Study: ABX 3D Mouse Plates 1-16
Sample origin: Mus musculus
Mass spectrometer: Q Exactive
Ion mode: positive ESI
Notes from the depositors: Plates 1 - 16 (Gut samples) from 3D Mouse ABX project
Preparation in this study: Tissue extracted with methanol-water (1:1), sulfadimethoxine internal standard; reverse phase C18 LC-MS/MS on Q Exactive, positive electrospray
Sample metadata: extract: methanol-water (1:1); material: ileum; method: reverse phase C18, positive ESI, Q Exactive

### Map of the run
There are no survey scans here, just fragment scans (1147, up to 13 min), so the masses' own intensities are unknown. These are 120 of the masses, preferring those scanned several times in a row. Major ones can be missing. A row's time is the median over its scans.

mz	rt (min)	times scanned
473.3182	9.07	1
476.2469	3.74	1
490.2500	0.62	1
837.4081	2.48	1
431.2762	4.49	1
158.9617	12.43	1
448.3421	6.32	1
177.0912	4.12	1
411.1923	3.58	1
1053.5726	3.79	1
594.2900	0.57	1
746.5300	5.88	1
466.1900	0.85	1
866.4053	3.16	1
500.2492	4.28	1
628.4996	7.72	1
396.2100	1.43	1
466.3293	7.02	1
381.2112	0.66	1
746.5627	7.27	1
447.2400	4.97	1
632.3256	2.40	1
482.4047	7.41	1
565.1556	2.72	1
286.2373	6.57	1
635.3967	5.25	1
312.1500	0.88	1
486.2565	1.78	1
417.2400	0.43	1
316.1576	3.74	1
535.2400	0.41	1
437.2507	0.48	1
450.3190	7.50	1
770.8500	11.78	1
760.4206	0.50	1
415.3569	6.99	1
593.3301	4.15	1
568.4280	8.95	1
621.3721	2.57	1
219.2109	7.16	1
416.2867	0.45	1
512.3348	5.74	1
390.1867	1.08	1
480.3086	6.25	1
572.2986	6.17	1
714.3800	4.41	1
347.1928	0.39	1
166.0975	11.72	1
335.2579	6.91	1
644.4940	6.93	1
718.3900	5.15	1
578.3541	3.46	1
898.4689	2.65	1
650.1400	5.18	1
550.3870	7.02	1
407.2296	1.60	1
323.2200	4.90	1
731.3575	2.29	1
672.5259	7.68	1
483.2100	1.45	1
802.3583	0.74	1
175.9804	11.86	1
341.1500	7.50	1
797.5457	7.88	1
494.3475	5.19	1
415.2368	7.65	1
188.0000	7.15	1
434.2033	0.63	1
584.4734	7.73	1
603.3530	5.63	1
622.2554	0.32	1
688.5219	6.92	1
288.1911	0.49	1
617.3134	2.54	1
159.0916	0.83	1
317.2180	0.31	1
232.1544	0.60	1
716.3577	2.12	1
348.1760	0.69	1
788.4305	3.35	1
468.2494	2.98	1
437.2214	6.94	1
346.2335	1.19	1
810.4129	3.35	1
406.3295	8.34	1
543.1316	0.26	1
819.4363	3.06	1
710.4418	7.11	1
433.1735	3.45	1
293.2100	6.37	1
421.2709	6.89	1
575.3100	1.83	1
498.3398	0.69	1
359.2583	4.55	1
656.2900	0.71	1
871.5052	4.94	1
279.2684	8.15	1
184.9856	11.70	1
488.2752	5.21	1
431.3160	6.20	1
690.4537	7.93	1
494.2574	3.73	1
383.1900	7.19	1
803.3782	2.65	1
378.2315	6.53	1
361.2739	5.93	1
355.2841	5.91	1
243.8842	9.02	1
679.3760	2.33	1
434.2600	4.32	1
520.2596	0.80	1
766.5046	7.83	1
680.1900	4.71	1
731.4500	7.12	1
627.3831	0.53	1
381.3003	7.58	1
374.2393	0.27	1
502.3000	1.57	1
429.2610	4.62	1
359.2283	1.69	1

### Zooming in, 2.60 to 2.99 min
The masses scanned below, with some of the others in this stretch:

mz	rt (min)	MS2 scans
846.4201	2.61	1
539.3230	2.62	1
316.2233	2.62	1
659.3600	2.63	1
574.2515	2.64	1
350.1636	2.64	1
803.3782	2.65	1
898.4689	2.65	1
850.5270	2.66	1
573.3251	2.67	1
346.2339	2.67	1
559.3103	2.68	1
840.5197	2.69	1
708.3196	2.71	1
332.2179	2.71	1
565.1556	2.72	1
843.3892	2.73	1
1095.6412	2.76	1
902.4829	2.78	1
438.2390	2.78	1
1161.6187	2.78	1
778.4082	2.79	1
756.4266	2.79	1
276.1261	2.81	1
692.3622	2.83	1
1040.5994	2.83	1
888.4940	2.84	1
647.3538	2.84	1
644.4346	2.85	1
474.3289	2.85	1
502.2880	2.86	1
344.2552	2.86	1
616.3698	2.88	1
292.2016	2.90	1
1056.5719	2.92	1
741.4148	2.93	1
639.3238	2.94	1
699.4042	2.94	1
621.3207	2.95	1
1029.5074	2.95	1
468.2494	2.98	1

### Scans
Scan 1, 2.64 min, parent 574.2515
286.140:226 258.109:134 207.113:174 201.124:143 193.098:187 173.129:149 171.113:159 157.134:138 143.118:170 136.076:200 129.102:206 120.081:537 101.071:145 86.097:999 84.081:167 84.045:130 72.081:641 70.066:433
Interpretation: Ion formula probably C27H36N5O9+. Another ion of the same compound would help confirm this. (p = 0.61).
Assigned peaks: 286.140 C12H20N3O5+; 258.109 C10H16N3O5+; 207.113 C11H15N2O2+; 201.124 C9H17N2O3+; 193.098 C10H13N2O2+; 173.129 C8H17N2O2+; 171.113 C8H15N2O2+; 157.134 C8H17N2O+; 143.118 C7H15N2O+; 136.076 C8H10NO+; 129.102 C6H13N2O+; 120.081 C8H10N+; 101.071 C4H9N2O+; 86.097 C5H12N+; 84.081 C5H10N+; 84.045 C4H6NO+; 72.081 C4H10N+; 70.066 C4H8N+

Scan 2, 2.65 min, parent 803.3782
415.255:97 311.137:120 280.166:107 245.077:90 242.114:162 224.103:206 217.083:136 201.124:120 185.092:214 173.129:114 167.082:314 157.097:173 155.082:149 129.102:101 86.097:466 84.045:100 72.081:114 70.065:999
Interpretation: Ion formula probably C33H55N8O15+. (p = 0.88). Likely class: Polypeptides.
Assigned peaks: 280.166 C14H22N3O3+; 245.077 C9H13N2O6+; 224.103 C10H14N3O3+; 201.124 C9H17N2O3+; 185.092 C8H13N2O3+; 173.129 C8H17N2O2+; 167.082 C8H11N2O2+; 157.097 C7H13N2O2+; 155.082 C7H11N2O2+; 129.102 C6H13N2O+; 86.097 C5H12N+; 84.045 C4H6NO+; 72.081 C4H10N+; 70.065 C4H8N+

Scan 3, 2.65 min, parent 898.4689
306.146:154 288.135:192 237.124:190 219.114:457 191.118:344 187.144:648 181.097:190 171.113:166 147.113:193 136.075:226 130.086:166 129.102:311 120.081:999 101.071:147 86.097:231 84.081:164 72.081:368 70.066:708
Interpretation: Ion formula probably C43H64N9O12+. (p = 0.75).
Assigned peaks: 288.135 C15H18N3O3+; 237.124 C12H17N2O3+; 219.114 C12H15N2O2+; 191.118 C11H15N2O+; 187.144 C9H19N2O2+; 181.097 C9H13N2O2+; 171.113 C8H15N2O2+; 147.113 C6H15N2O2+; 136.075 C8H10NO+; 130.086 C6H12NO2+; 129.102 C6H13N2O+; 120.081 C8H10N+; 101.071 C4H9N2O+; 86.097 C5H12N+; 84.081 C5H10N+; 72.081 C4H10N+; 70.066 C4H8N+

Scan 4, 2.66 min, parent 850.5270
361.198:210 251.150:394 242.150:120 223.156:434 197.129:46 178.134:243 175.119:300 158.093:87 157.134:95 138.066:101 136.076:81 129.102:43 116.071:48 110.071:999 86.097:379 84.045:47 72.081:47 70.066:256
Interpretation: Low-mass fragments fit 158.093 C6H12N3O2+, 157.134 C8H17N2O+, 138.066 C6H8N3O+, 136.076 C8H10NO+, 110.071 C5H8N3+, 86.097 C5H12N+, 70.066 C4H8N+. Possible markers: 110.071 (histidine immonium), 86.097 (leucine or isoleucine immonium), 70.066 (proline immonium).

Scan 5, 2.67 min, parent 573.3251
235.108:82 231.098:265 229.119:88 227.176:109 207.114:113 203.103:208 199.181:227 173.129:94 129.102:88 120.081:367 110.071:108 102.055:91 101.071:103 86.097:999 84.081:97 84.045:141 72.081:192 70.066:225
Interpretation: Ion formula probably C25H45N6O9+. Another ion of the same compound would help confirm this. (p = 0.56).
Assigned peaks: 235.108 C12H15N2O3+; 231.098 C9H15N2O5+; 229.119 C10H17N2O4+; 227.176 C12H23N2O2+; 207.114 C11H15N2O2+; 203.103 C8H15N2O4+; 199.181 C11H23N2O+; 173.129 C8H17N2O2+; 129.102 C6H13N2O+; 120.081 C8H10N+; 110.071 C5H8N3+; 102.055 C4H8NO2+; 101.071 C4H9N2O+; 86.097 C5H12N+; 84.081 C5H10N+; 84.045 C4H6NO+; 72.081 C4H10N+; 70.066 C4H8N+

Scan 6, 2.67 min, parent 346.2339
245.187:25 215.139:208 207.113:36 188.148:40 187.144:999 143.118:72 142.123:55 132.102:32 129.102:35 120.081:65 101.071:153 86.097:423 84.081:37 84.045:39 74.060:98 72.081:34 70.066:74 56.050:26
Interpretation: Likely formula C16H31N3O5 ([M+H]+, ion C16H32N3O5+). (p = 0.98). Likely class: Polypeptides.
Chance of each structure for C16H31N3O5 [M+H]+: Thr-Ile-Ile, CCC(C)C(NC(=O)C(NC(=O)C(N)C(C)O)C(C)CC)C(=O)O 13%; Thr-Ile-Leu, CCC(C)C(NC(=O)C(N)C(C)O)C(=O)NC(CC(C)C)C(=O)O 7%; Thr-Leu-Ile, CCC(C)C(NC(=O)C(CC(C)C)NC(=O)C(N)C(C)O)C(=O)O 5%; not listed 75%
Assigned peaks: 215.139 C10H19N2O3+; 187.144 C9H19N2O2+; 143.118 C7H15N2O+; 142.123 C8H16NO+; 120.081 C8H10N+; 101.071 C4H9N2O+; 86.097 C5H12N+; 74.060 C3H8NO+; 70.066 C4H8N+

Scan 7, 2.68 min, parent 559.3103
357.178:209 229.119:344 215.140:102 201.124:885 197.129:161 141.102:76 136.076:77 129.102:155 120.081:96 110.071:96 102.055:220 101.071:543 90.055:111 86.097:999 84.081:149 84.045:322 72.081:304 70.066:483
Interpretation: Likely formula C24H42N6O9 ([M+H]+, ion C24H43N6O9+). (p = 0.80).
Chance of each structure for C24H42N6O9 [M+H]+: CC(C)CC(NC(=O)C(N)CC(=O)O)C(=O)NC(CCC(N)=O)C(=O)NC(CC(C)C)C(=O)NC(C)C(=O)O (in silico) 10%; not listed 90%
Assigned peaks: 357.178 C15H25N4O6+; 229.119 C10H17N2O4+; 215.140 C10H19N2O3+; 201.124 C9H17N2O3+; 197.129 C10H17N2O2+; 141.102 C7H13N2O+; 136.076 C8H10NO+; 129.102 C6H13N2O+; 120.081 C8H10N+; 110.071 C5H8N3+; 102.055 C4H8NO2+; 101.071 C4H9N2O+; 90.055 C3H8NO2+; 86.097 C5H12N+; 84.081 C5H10N+; 84.045 C4H6NO+; 72.081 C4H10N+; 70.066 C4H8N+

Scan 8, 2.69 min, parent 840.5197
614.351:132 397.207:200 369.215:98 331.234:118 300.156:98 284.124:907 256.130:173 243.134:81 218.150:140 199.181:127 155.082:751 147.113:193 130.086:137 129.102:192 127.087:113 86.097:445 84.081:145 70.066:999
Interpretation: Likely formula C39H69N9O11 ([M+H]+, ion C39H70N9O11+). (p = 0.75).
Assigned peaks: 614.351 C27H48N7O9+; 397.207 C17H33O10+; 331.234 C15H31N4O4+; 300.156 C13H22N3O5+; 284.124 C12H18N3O5+; 256.130 C11H18N3O4+; 243.134 C11H19N2O4+; 218.150 C9H20N3O3+; 199.181 C11H23N2O+; 155.082 C7H11N2O2+; 147.113 C6H15N2O2+; 130.086 C6H12NO2+; 129.102 C6H13N2O+; 127.087 C6H11N2O+; 86.097 C5H12N+; 84.081 C5H10N+; 70.066 C4H8N+

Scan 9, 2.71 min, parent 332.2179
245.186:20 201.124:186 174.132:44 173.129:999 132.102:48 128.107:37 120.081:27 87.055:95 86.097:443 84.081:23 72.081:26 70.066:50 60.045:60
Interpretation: Likely formula C15H29N3O5 ([M+H]+, ion C15H30N3O5+). (p = 0.99). Likely class: Carboxylic acids and derivatives.
Chance of each structure for C15H29N3O5 [M+H]+: Ser-Ile-Ile, CCC(C)C(NC(=O)C(NC(=O)C(N)CO)C(C)CC)C(=O)O 16%; Ser-Ile-Leu, CCC(C)C(NC(=O)C(N)CO)C(=O)NC(CC(C)C)C(=O)O 10%; Ser-Leu-Leu, CC(C)CC(NC(=O)C(CC(C)C)NC(=O)C(N)CO)C(=O)O 4%; Ser-Leu-Ile, CCC(C)C(NC(=O)C(CC(C)C)NC(=O)C(N)CO)C(=O)O 4%; not listed 66%
Assigned peaks: 201.124 C9H17N2O3+; 173.129 C8H17N2O2+; 132.102 C6H14NO2+; 87.055 C3H7N2O+; 86.097 C5H12N+; 70.066 C4H8N+; 60.045 C2H6NO+

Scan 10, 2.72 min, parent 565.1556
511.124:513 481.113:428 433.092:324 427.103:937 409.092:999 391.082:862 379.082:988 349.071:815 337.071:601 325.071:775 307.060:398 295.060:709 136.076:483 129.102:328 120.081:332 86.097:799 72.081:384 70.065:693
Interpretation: Mass differences fit 3 H2O to 511.124. Low-mass fragments fit 136.076 C8H10NO+, 129.102 C6H13N2O+, 120.081 C8H10N+, 86.097 C5H12N+, 72.081 C4H10N+, 70.065 C4H8N+. Possible markers: 136.076 (tyrosine immonium), 120.081 (phenylalanine immonium), 86.097 (leucine or isoleucine immonium).

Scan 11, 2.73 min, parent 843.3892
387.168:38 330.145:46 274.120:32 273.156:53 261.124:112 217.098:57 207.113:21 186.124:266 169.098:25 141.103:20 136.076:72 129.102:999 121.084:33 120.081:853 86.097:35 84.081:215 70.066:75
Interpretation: Ion formula probably C39H55N8O13+. (p = 0.83). Likely class: Polypeptides.
Assigned peaks: 330.145 C17H20N3O4+; 273.156 C11H21N4O4+; 261.124 C14H17N2O3+; 217.098 C12H13N2O2+; 186.124 C8H16N3O2+; 136.076 C8H10NO+; 129.102 C6H13N2O+; 120.081 C8H10N+; 84.081 C5H10N+; 70.066 C4H8N+

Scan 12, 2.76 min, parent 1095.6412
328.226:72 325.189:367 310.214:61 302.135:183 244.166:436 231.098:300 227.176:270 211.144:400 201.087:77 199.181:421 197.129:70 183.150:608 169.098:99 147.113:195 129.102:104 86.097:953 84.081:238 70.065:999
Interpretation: Likely formula C50H86N12O15 ([M+H]+, ion C50H87N12O15+). (p = 0.88). Likely class: Polypeptides.
Chance of each structure for C50H86N12O15 [M+H]+: CC(C)CC(N)C(=O)NC(CC(C)C)C(=O)NC(C(=O)NC(CCC(=O)O)C(=O)NC(C)C(=O)N1CCCC1C(=O)NC(CC(C)C)C(=O)NC(CC(N)=O)C(=O)N1CCCC1C(=O)NC(CCCCN)C(=O)O)C(C)O 18%; not listed 82%
Assigned peaks: 328.226 C17H26N7+; 325.189 C16H21N8+; 310.214 C16H28N3O3+; 302.135 C12H20N3O6+; 244.166 C11H22N3O3+; 227.176 C12H23N2O2+; 211.144 C11H19N2O2+; 201.087 C8H13N2O4+; 199.181 C11H23N2O+; 197.129 C10H17N2O2+; 183.150 C10H19N2O+; 169.098 C8H13N2O2+; 147.113 C6H15N2O2+; 129.102 C6H13N2O+; 86.097 C5H12N+; 84.081 C5H10N+; 70.065 C4H8N+

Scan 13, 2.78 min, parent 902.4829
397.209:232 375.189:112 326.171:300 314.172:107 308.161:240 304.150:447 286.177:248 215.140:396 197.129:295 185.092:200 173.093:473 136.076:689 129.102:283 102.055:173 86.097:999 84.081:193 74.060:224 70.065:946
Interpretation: Low-mass fragments fit 173.093 C7H13N2O3+, 136.076 C8H10NO+, 129.102 C6H13N2O+, 102.055 C4H8NO2+, 86.097 C5H12N+, 84.081 C5H10N+, 74.060 C3H8NO+, 70.065 C4H8N+. Possible markers: 136.076 (tyrosine immonium), 86.097 (leucine or isoleucine immonium), 84.081 (lysine or pipecolate immonium).

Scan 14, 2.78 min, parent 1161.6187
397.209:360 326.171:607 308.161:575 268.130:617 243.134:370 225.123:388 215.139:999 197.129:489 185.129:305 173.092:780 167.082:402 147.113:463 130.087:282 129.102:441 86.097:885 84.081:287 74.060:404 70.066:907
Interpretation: Ion formula probably C50H89N12O17S+. (p = 0.53).
Assigned peaks: 225.123 C11H17N2O3+; 215.139 C10H19N2O3+; 185.129 C9H17N2O2+; 173.092 C7H13N2O3+; 147.113 C6H15N2O2+; 130.087 C6H12NO2+; 129.102 C6H13N2O+; 86.097 C5H12N+; 84.081 C5H10N+; 74.060 C3H8NO+; 70.066 C4H8N+

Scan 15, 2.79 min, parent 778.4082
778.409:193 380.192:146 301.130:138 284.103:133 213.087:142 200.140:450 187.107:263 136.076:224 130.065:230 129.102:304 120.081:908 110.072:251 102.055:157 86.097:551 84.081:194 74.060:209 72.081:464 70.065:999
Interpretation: Ion formula probably C35H56N9O11+. Another ion of the same compound would help confirm this. (p = 0.66).
Assigned peaks: 778.409 precursor; 284.103 C15H14N3O3+; 213.087 C9H13N2O4+; 200.140 C9H18N3O2+; 187.107 C8H15N2O3+; 136.076 C8H10NO+; 130.065 C9H8N+; 129.102 C6H13N2O+; 120.081 C8H10N+; 110.072 C5H8N3+; 102.055 C4H8NO2+; 86.097 C5H12N+; 84.081 C5H10N+; 74.060 C3H8NO+; 72.081 C4H10N+; 70.065 C4H8N+

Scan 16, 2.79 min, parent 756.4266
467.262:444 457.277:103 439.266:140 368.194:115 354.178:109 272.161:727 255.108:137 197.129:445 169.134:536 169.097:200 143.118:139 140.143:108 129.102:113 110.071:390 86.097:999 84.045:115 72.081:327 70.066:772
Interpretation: Formula candidates: C37H62N3O13+ 0.10. Low-mass fragments fit 169.134 C9H17N2O+, 169.097 C8H13N2O2+, 143.118 C7H15N2O+, 140.143 C9H18N+, 129.102 C6H13N2O+, 110.071 C5H8N3+, 86.097 C5H12N+, 84.045 C4H6NO+, 72.081 C4H10N+, 70.066 C4H8N+. Possible markers: 110.071 (histidine immonium), 86.097 (leucine or isoleucine immonium), 70.066 (proline immonium).

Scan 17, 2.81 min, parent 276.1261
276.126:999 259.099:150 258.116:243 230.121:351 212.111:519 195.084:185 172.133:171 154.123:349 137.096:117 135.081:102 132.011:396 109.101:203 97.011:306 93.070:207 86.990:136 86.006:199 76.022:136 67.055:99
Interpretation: Tentatively 2-(7-carboxyheptyl)-1,3-thiazolidine-4-carboxylic acid, O=C(O)CCCCCCCC1NC(C(=O)O)CS1 (C12H21NO4S, [M+H]+). (p = 0.68). Likely class: Carboxylic acids and derivatives.
Chance of each structure for C12H21NO4S [M+H]+: 2-(7-carboxyheptyl)-1,3-thiazolidine-4-carboxylic acid, O=C(O)CCCCCCCC1NC(C(=O)O)CS1 68%; not listed 32%
Assigned peaks: 276.126 precursor; 259.099 C12H19O4S+ loss of NH3; 258.116 C12H20NO3S+ loss of H2O; 230.121 C11H20NO2S+ loss of CH2O2; 212.111 C11H18NOS+ loss of CH2O2 + H2O; 195.084 C11H15OS+; 172.133 C9H18NO2+; 154.123 C9H16NO+; 137.096 C9H13O+; 135.081 C9H11O+; 132.011 C4H6NO2S+; 109.101 C8H13+; 97.011 C5H5S+; 93.070 C7H9+; 86.990 C3H3OS+; 86.006 C3H4NS+; 76.022 C2H6NS+; 67.055 C5H7+

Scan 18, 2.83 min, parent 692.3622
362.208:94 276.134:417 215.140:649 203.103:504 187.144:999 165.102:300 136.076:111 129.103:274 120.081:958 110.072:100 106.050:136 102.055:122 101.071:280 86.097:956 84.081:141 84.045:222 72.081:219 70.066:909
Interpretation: Likely formula C32H49N7O10 ([M+H]+, ion C32H50N7O10+). (p = 0.80).
Chance of each structure for C32H49N7O10 [M+H]+: CC(C)CC(NC(=O)C(N)C(C)O)C(=O)NC(Cc1ccccc1)C(=O)NC(CCC(N)=O)C(=O)N1CCCC1C(=O)NC(CO)C(=O)O (in silico) 8%; CCC(C)C(NC(=O)C(N)C(C)O)C(=O)NC(Cc1ccccc1)C(=O)NC(CCC(N)=O)C(=O)N1CCCC1C(=O)NC(CO)C(=O)O (in silico) 4%; not listed 88%
Assigned peaks: 362.208 C19H28N3O4+; 276.134 C14H18N3O3+; 215.140 C10H19N2O3+; 203.103 C8H15N2O4+; 187.144 C9H19N2O2+; 165.102 C9H13N2O+; 136.076 C8H10NO+; 129.103 C6H13N2O+; 120.081 C8H10N+; 110.072 C5H8N3+; 106.050 C3H8NO3+; 102.055 C4H8NO2+; 101.071 C4H9N2O+; 86.097 C5H12N+; 84.081 C5H10N+; 84.045 C4H6NO+; 72.081 C4H10N+; 70.066 C4H8N+

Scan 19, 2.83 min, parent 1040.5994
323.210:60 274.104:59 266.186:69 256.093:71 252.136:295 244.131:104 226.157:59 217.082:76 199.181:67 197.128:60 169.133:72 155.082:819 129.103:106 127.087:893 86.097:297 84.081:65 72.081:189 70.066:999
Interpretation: Low-mass fragments fit 169.133 C9H17N2O+, 155.082 C7H11N2O2+, 129.103 C6H13N2O+, 127.087 C6H11N2O+, 86.097 C5H12N+, 84.081 C5H10N+, 72.081 C4H10N+, 70.066 C4H8N+. Possible markers: 86.097 (leucine or isoleucine immonium), 70.066 (proline immonium).

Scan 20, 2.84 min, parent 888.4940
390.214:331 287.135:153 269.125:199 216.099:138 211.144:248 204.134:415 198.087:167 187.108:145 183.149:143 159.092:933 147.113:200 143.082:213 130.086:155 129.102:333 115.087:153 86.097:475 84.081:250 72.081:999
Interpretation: Ion formula probably C41H66N11O11+. (p = 0.65).
Assigned peaks: 287.135 C11H19N4O5+; 269.125 C11H17N4O4+; 211.144 C11H19N2O2+; 204.134 C8H18N3O3+; 198.087 C8H12N3O3+; 187.108 C8H15N2O3+; 183.149 C10H19N2O+; 159.092 C10H11N2+; 147.113 C6H15N2O2+; 143.082 C6H11N2O2+; 130.086 C6H12NO2+; 129.102 C6H13N2O+; 115.087 C5H11N2O+; 86.097 C5H12N+; 84.081 C5H10N+; 72.081 C4H10N+

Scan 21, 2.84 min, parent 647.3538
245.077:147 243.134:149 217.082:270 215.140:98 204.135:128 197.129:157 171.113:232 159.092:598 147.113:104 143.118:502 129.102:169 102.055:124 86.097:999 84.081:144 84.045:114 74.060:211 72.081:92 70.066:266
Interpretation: Formula candidates: C34H51N2O10+ 0.41. Low-mass fragments fit 171.113 C8H15N2O2+, 159.092 C10H11N2+, 147.113 C6H15N2O2+, 143.118 C7H15N2O+, 129.102 C6H13N2O+, 102.055 C4H8NO2+, 86.097 C5H12N+, 84.081 C5H10N+, 84.045 C4H6NO+, 74.060 C3H8NO+, 72.081 C4H10N+, 70.066 C4H8N+. Possible markers: 159.092 (tryptophan immonium), 86.097 (leucine or isoleucine immonium), 70.066 (proline immonium).

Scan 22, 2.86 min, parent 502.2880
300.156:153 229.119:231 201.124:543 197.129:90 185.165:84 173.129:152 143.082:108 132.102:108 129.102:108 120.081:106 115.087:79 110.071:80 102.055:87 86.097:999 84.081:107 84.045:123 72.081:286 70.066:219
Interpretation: Likely formula C22H39N5O8 ([M+H]+, ion C22H40N5O8+). (p = 0.79).
Assigned peaks: 300.156 C13H22N3O5+; 229.119 C10H17N2O4+; 201.124 C9H17N2O3+; 197.129 C10H17N2O2+; 185.165 C10H21N2O+; 173.129 C8H17N2O2+; 143.082 C6H11N2O2+; 132.102 C6H14NO2+; 129.102 C6H13N2O+; 120.081 C8H10N+; 115.087 C5H11N2O+; 110.071 C5H8N3+; 102.055 C4H8NO2+; 86.097 C5H12N+; 84.081 C5H10N+; 84.045 C4H6NO+; 72.081 C4H10N+; 70.066 C4H8N+

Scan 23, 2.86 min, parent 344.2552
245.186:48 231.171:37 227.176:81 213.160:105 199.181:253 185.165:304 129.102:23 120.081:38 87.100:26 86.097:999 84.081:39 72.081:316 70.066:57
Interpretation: [M+H]+ of C17H33N3O4; a weak lead is Val-Leu-Ile, CCC(C)C(NC(=O)C(CC(C)C)NC(=O)C(N)C(C)C)C(=O)O or something close to it. (p = 0.51). Likely class: Polypeptides.
Assigned peaks: 245.186 C12H25N2O3+ loss of C5H9NO; 227.176 C12H23N2O2+; 213.160 C11H21N2O2+; 199.181 C11H23N2O+; 185.165 C10H21N2O+; 86.097 C5H12N+; 72.081 C4H10N+; 70.066 C4H8N+

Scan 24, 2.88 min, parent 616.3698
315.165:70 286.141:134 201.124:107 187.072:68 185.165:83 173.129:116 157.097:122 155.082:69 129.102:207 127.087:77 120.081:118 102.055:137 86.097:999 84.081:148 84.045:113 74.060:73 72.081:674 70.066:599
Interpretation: Formula candidates: C32H50N5O7+ 0.12. Low-mass fragments fit 173.129 C8H17N2O2+, 157.097 C7H13N2O2+, 155.082 C7H11N2O2+, 129.102 C6H13N2O+, 127.087 C6H11N2O+, 120.081 C8H10N+, 102.055 C4H8NO2+, 86.097 C5H12N+, 84.081 C5H10N+, 84.045 C4H6NO+, 74.060 C3H8NO+, 72.081 C4H10N+, 70.066 C4H8N+. Possible markers: 70.066 (proline immonium).

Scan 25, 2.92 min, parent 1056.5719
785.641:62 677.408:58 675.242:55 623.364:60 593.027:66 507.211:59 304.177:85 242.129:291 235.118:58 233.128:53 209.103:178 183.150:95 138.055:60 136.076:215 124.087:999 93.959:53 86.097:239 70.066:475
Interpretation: Likely formula C25H37N5O7 ([2M+NH4]+, ion C50H78N11O14+). Another ion of the same compound would help confirm this. (p = 0.87).
Assigned peaks: 675.242 C32H39N2O14+; 242.129 C14H16N3O+; 183.150 C10H19N2O+; 138.055 C7H8NO2+; 136.076 C8H10NO+; 124.087 C6H10N3+; 86.097 C5H12N+; 70.066 C4H8N+

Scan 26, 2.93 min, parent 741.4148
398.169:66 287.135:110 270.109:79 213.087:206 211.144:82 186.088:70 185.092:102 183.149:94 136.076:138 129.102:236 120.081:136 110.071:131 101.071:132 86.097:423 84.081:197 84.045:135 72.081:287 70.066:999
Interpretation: Ion formula probably C33H57N8O11+. This scan alone may not settle the call. (p = 0.67).
Assigned peaks: 287.135 C11H19N4O5+; 270.109 C11H16N3O5+; 213.087 C9H13N2O4+; 211.144 C11H19N2O2+; 186.088 C7H12N3O3+; 185.092 C8H13N2O3+; 183.149 C10H19N2O+; 136.076 C8H10NO+; 129.102 C6H13N2O+; 120.081 C8H10N+; 110.071 C5H8N3+; 101.071 C4H9N2O+; 86.097 C5H12N+; 84.081 C5H10N+; 84.045 C4H6NO+; 72.081 C4H10N+; 70.066 C4H8N+

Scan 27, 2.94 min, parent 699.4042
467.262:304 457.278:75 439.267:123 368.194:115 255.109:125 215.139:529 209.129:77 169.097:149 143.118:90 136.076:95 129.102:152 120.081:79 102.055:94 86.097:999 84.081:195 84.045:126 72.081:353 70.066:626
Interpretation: Low-mass fragments fit 169.097 C8H13N2O2+, 143.118 C7H15N2O+, 136.076 C8H10NO+, 129.102 C6H13N2O+, 120.081 C8H10N+, 102.055 C4H8NO2+, 86.097 C5H12N+, 84.081 C5H10N+, 84.045 C4H6NO+, 72.081 C4H10N+, 70.066 C4H8N+. Possible markers: 86.097 (leucine or isoleucine immonium), 84.081 (lysine or pipecolate immonium), 70.066 (proline immonium).

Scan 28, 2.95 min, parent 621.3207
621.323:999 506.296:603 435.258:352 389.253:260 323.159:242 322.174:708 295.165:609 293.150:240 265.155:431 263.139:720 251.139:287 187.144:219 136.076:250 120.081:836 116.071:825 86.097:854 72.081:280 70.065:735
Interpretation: Likely formula C27H46N6O9 ([M+Na]+, ion C27H46N6NaO9+). This scan alone may not settle the call. (p = 0.82).
Assigned peaks: 621.323 precursor; 506.296 C23H41N5NaO6+; 265.155 C14H21N2O3+; 263.139 C14H19N2O3+; 251.139 C13H19N2O3+; 187.144 C9H19N2O2+; 136.076 C8H10NO+; 120.081 C8H10N+; 116.071 C5H10NO2+; 86.097 C5H12N+; 72.081 C4H10N+; 70.065 C4H8N+

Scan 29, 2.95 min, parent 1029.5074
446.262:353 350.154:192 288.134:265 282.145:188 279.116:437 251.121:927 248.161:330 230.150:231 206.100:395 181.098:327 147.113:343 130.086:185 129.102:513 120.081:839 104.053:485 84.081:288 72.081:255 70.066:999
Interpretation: Ion formula probably C48H73N10O13S+. (p = 0.72).
Chance of each structure for C48H72N10O13S [M+H]+: CSCCC(N)C(=O)NC(Cc1ccccc1)C(=O)NC(C)C(=O)NC(CO)C(=O)NC(Cc1ccccc1)C(=O)N1CCCC1C(=O)NC(C(=O)NC(C(=O)NC(CCCCN)C(=O)O)C(C)O)C(C)O (in silico) 12%; not listed 88%
Assigned peaks: 248.161 C10H22N3O4+; 230.150 C10H20N3O3+; 147.113 C6H15N2O2+; 130.086 C6H12NO2+; 129.102 C6H13N2O+; 120.081 C8H10N+; 104.053 C4H10NS+; 84.081 C5H10N+; 72.081 C4H10N+; 70.066 C4H8N+

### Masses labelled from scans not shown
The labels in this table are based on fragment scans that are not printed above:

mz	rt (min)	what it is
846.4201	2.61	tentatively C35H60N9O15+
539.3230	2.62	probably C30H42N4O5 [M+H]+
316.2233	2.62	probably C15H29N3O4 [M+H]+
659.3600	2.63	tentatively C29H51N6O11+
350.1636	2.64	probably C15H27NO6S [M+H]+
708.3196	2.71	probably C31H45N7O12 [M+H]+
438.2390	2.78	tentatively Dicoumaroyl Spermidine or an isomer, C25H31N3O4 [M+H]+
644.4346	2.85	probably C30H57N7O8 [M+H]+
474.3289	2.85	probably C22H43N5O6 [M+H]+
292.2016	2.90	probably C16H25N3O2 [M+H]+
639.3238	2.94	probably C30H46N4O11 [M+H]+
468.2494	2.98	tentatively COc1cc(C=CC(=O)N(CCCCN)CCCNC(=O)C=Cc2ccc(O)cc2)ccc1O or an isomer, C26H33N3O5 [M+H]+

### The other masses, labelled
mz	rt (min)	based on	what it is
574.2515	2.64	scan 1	tentatively C27H36N5O9+
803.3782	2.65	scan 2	tentatively C33H55N8O15+
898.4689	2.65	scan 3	tentatively C43H64N9O12+
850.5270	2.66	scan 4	unknown
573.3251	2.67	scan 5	tentatively C25H45N6O9+
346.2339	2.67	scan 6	probably C16H31N3O5 [M+H]+
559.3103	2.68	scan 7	probably C24H42N6O9 [M+H]+
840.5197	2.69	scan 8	probably C39H69N9O11 [M+H]+
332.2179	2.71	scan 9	probably C15H29N3O5 [M+H]+
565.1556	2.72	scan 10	unknown
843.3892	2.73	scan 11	tentatively C39H55N8O13+
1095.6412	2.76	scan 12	probably C50H86N12O15 [M+H]+
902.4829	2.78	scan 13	unknown
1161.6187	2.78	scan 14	tentatively C50H89N12O17S+
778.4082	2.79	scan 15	tentatively C35H56N9O11+
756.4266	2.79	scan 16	unknown
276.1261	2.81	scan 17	tentatively 2-(7-carboxyheptyl)-1,3-thiazolidine-4-carboxylic acid, C12H21NO4S [M+H]+
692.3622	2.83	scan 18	probably C32H49N7O10 [M+H]+
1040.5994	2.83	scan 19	unknown
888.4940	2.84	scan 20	tentatively C41H66N11O11+
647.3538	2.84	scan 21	unknown
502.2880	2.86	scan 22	probably C22H39N5O8 [M+H]+
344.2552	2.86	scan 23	tentatively Val-Leu-Ile or an isomer, C17H33N3O4 [M+H]+
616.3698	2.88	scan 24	unknown
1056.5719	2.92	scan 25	probably C25H37N5O7 [2M+NH4]+
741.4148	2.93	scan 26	tentatively C33H57N8O11+
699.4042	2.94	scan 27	unknown
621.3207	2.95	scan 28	probably C27H46N6O9 [M+Na]+
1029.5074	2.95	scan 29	tentatively C48H73N10O13S+